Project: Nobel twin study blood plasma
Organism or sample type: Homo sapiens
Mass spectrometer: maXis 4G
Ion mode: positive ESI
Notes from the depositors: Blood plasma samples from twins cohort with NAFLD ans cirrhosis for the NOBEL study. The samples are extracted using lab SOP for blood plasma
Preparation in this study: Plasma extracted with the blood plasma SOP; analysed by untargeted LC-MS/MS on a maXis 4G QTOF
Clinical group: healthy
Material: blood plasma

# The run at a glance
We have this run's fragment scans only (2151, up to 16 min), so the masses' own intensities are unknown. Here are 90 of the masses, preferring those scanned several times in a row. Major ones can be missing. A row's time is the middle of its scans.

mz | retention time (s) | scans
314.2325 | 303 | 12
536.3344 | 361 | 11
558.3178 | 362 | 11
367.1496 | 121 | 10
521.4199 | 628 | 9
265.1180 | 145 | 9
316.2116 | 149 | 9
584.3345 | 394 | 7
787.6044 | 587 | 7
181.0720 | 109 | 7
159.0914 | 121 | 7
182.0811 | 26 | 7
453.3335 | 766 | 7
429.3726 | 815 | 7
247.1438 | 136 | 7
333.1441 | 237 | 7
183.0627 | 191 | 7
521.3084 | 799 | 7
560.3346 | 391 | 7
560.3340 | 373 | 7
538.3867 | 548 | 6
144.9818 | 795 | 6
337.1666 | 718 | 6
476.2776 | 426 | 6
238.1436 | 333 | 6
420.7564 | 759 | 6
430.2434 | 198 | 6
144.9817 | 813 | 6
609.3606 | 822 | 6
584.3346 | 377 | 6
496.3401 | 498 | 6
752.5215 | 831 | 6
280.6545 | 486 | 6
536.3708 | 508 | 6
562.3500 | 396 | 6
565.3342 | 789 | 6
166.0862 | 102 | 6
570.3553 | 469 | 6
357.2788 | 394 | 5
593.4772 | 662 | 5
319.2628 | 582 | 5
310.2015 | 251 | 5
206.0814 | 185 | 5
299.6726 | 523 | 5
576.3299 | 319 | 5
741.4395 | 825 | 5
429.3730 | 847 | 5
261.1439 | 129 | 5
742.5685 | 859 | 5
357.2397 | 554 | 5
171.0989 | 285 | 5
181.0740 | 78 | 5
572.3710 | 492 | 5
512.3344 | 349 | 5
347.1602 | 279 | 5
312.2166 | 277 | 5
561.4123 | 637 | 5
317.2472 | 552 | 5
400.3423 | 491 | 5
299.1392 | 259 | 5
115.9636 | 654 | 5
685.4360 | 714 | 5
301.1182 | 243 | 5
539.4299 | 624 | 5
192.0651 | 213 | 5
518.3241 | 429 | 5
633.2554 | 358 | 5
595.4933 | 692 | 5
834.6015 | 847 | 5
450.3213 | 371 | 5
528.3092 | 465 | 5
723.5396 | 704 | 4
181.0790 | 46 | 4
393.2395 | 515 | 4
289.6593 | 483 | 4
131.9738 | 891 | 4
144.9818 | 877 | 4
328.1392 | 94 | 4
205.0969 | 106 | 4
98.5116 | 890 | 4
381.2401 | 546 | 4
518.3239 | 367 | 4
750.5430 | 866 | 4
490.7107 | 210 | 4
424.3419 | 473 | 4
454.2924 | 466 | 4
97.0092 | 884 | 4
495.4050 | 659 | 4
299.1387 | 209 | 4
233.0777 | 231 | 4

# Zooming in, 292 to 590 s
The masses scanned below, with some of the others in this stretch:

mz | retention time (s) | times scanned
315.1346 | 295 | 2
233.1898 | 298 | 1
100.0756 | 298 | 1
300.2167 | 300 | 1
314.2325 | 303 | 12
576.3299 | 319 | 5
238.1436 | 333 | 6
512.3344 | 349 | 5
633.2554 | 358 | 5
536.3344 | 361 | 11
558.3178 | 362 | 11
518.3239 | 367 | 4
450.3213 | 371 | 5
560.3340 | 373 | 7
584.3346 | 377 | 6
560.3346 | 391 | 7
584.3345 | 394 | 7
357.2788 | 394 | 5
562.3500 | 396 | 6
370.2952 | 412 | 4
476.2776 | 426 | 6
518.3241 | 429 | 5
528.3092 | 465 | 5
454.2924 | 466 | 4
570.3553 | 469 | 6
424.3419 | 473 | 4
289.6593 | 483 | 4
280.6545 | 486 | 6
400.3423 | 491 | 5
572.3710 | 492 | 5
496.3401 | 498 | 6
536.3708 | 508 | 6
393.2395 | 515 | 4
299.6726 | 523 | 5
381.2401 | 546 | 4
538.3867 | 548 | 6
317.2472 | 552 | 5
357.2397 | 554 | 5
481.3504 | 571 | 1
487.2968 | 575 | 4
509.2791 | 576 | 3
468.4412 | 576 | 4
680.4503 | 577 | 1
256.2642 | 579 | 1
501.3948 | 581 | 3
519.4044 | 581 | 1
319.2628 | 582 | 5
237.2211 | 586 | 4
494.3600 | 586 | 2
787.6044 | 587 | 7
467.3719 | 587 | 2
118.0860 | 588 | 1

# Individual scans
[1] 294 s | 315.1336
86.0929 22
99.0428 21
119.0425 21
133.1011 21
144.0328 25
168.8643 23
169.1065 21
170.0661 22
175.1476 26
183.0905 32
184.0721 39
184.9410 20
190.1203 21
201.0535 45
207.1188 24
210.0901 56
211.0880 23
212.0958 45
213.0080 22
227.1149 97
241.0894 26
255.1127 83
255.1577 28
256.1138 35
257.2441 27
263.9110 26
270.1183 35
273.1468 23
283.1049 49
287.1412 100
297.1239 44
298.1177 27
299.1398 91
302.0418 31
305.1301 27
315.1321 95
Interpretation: Mass differences fit C2H4O2 to 255.1127, C5H8O4 to 183.0905. Low-mass fragments fit 133.1011 C10H13+. No confident formula. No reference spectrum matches.

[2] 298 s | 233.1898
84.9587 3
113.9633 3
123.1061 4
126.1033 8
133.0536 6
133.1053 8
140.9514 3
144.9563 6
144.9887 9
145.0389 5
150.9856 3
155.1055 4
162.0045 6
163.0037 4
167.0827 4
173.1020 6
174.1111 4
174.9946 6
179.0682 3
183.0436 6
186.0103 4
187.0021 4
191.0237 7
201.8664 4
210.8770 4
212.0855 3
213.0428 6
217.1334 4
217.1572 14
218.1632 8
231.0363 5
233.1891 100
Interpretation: Tentative composition C16H25O+.

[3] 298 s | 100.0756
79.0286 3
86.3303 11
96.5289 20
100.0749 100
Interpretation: Tentative composition C5H10NO+. A better scan would help confirm this.

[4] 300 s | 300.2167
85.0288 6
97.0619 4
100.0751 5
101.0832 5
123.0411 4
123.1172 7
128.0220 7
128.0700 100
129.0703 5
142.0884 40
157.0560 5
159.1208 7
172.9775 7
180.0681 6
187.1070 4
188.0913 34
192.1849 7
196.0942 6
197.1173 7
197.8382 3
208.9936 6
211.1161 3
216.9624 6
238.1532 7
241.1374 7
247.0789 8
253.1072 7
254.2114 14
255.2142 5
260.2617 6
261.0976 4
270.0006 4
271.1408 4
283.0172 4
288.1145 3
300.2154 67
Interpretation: Ion C16H30NO4+, likely [M+H]+ of C16H29NO4; structure open. Class: Carboxylic acids and derivatives.
Peak assignments:
300.2154 precursor
254.2114 C15H28NO2+
197.1173 C11H17O3+
188.0913 C8H14NO4+
129.0703 C10H9+
128.0700 C6H10NO2+
123.1172 C9H15+
100.0751 C5H10NO+
85.0288 C4H5O2+

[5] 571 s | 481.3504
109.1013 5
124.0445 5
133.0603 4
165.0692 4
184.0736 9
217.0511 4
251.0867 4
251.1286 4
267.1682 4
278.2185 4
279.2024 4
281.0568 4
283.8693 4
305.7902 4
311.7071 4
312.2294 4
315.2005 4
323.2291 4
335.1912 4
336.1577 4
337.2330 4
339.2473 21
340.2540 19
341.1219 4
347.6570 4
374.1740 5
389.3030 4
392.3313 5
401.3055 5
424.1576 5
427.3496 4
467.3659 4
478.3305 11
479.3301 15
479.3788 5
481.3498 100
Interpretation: Low-mass fragments fit 109.1013 C8H13+. No confident formula. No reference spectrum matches.

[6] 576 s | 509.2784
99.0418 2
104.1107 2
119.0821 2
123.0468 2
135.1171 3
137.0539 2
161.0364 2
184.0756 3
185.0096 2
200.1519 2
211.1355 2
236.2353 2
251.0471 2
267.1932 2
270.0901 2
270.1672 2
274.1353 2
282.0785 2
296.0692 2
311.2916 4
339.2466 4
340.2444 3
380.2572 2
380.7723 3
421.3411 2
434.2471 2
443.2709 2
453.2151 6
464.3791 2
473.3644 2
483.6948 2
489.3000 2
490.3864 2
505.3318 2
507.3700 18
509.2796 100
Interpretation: Tentative composition C29H43NaO4P+. This ion alone may not settle the call.

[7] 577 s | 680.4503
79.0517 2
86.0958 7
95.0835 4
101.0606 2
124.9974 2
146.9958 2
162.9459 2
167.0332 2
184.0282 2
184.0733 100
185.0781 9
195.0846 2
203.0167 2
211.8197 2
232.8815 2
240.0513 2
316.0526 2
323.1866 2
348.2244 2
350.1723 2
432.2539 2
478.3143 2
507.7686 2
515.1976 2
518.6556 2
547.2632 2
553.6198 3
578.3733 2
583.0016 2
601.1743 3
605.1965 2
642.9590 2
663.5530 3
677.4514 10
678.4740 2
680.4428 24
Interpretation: Ion C34H67NO10P+, likely [M+H]+ of C34H66NO10P; structure open. Class: Glycerophospholipids. A better scan would help confirm this.
Peak assignments:
680.4428 precursor
86.0958 C5H12N+

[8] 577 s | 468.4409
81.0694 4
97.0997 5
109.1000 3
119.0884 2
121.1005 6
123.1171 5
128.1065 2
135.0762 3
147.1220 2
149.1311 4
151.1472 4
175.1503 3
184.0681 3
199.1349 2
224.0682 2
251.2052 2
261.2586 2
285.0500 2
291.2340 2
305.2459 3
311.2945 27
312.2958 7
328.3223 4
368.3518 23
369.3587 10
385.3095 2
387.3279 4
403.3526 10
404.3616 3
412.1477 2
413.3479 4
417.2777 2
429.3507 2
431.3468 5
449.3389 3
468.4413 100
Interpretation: Tentative composition C29H58NO3+.
Peak assignments:
468.4413 precursor
368.3518 C23H46NO2+
311.2945 C20H39O2+
151.1472 C11H19+
149.1311 C11H17+
128.1065 C7H14NO+
123.1171 C9H15+
121.1005 C9H13+
109.1000 C8H13+
81.0694 C6H9+

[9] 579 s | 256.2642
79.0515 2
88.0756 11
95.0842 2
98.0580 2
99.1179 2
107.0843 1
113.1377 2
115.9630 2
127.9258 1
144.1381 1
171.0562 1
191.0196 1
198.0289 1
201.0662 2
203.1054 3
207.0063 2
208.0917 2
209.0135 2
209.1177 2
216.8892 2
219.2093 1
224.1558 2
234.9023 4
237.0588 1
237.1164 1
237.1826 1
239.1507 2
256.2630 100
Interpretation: Tentative composition C16H34NO+. A better scan would help confirm this.

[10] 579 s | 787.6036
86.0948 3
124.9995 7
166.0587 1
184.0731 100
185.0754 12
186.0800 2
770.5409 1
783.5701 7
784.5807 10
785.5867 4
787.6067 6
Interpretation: The ion is C44H85NO8P+. Class: Glycerophospholipids. The selected precursor is its M+1 isotope peak.

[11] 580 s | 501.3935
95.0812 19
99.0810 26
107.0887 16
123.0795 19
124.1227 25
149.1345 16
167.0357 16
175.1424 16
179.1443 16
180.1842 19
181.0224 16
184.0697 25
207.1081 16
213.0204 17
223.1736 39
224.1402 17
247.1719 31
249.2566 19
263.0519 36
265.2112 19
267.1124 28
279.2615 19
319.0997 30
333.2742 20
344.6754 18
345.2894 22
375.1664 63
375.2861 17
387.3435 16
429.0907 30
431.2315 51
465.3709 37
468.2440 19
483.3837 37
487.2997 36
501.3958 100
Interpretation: Mass differences fit 2 H2O to 465.3709. No confident formula. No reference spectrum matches.

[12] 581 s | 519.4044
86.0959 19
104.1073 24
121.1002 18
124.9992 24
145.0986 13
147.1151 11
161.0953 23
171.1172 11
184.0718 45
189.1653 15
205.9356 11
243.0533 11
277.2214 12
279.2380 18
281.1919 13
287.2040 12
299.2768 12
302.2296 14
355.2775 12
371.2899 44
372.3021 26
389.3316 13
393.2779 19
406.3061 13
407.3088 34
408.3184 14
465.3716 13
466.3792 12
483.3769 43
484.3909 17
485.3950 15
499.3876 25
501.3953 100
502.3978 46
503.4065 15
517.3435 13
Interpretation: Mass differences fit 3 H2O to 465.3716. Low-mass fragments fit 121.1002 C9H13+, 86.0959 C5H12N+. No confident formula. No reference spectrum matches.

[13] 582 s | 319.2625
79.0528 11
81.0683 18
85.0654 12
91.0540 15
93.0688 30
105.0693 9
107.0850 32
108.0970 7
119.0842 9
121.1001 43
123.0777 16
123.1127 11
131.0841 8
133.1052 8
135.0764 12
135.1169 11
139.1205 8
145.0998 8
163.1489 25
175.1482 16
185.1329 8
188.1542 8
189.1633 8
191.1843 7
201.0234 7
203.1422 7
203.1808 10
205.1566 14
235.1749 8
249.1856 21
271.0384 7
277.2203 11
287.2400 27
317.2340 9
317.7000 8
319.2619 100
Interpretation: The ion is C21H35O2+.

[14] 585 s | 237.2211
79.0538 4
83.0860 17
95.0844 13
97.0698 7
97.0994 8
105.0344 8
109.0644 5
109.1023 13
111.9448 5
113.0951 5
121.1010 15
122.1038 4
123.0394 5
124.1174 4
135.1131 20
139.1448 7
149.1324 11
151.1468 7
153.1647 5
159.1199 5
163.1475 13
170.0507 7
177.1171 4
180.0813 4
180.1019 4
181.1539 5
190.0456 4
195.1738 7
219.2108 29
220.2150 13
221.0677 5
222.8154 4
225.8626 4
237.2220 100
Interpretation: Mass differences fit H2O to 219.2108, C3H6 to 195.1738. Low-mass fragments fit 163.1475 C12H19+, 149.1324 C11H17+, 121.1010 C9H13+, 109.0644 C7H9O+, 79.0538 C6H7+. No confident formula. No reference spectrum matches.

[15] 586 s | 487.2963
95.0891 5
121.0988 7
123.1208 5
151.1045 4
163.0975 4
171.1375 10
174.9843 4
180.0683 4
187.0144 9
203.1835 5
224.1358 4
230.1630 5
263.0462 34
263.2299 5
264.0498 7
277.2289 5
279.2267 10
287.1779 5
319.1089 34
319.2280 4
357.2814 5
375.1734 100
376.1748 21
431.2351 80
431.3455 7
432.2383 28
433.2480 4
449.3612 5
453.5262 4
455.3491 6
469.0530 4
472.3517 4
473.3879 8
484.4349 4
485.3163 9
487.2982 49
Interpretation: Tentative composition C29H44O4P+. A better scan would help confirm this.

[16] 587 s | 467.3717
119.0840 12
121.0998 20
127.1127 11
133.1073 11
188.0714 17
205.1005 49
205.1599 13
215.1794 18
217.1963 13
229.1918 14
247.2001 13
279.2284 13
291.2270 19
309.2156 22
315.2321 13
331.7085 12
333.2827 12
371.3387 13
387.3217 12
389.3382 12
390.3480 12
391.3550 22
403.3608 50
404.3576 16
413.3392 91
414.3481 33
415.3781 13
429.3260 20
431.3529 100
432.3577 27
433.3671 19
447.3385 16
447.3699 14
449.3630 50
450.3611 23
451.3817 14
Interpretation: The ion is C28H51O5+. A better scan would help confirm this.

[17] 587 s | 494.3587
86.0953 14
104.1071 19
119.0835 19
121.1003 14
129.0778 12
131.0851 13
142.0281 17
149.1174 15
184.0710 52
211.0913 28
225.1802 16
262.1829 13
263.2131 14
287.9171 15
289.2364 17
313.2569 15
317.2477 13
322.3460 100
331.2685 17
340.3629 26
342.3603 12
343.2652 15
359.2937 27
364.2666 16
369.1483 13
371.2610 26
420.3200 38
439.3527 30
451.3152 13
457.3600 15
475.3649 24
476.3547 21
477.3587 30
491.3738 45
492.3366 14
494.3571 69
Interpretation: The ion is C25H53NO6P+. A better scan would help confirm this.

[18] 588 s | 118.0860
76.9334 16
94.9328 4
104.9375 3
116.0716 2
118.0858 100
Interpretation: Tentative composition C5H12NO2+.

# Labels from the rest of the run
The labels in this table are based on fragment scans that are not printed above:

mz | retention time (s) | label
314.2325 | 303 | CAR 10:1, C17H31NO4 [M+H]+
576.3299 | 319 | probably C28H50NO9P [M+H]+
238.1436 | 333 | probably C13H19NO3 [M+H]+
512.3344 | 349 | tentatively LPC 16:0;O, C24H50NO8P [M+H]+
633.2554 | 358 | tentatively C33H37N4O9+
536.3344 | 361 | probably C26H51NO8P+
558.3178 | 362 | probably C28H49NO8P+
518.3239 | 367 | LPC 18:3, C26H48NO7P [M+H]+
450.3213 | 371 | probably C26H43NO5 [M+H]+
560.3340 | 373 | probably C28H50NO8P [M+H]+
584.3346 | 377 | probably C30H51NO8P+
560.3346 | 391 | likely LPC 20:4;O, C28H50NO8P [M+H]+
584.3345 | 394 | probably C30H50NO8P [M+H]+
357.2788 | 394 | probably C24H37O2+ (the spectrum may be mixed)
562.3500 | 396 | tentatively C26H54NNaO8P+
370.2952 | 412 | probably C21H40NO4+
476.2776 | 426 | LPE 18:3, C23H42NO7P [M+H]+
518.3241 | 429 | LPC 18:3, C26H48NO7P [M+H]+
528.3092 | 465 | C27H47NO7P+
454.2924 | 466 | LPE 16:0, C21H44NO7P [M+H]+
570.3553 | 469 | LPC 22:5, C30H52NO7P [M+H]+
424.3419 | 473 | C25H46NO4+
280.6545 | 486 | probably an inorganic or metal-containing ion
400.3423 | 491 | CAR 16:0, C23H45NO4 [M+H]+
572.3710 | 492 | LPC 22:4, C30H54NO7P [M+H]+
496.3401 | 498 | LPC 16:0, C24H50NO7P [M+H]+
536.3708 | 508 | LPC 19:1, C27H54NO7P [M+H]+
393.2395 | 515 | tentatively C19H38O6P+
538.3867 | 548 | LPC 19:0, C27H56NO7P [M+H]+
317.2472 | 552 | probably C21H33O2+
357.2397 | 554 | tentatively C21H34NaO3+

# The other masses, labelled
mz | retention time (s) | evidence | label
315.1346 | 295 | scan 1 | no label
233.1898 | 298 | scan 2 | tentatively C16H25O+
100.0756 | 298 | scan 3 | tentatively C5H10NO+
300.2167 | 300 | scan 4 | probably C16H29NO4 [M+H]+
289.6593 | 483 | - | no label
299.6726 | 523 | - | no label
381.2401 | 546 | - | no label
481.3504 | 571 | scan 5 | no label
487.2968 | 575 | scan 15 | tentatively C29H44O4P+
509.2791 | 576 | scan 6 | tentatively C29H43NaO4P+
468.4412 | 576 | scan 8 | tentatively C29H58NO3+
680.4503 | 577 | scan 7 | probably C34H66NO10P [M+H]+
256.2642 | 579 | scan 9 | tentatively C16H34NO+
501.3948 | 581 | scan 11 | no label
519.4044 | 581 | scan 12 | no label
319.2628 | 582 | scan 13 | probably C21H35O2+
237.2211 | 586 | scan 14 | no label
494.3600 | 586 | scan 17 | probably C25H53NO6P+
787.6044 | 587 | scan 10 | perhaps an isotope peak of C44H85NO8P+
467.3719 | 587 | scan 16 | probably C28H51O5+
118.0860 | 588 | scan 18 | tentatively C5H12NO2+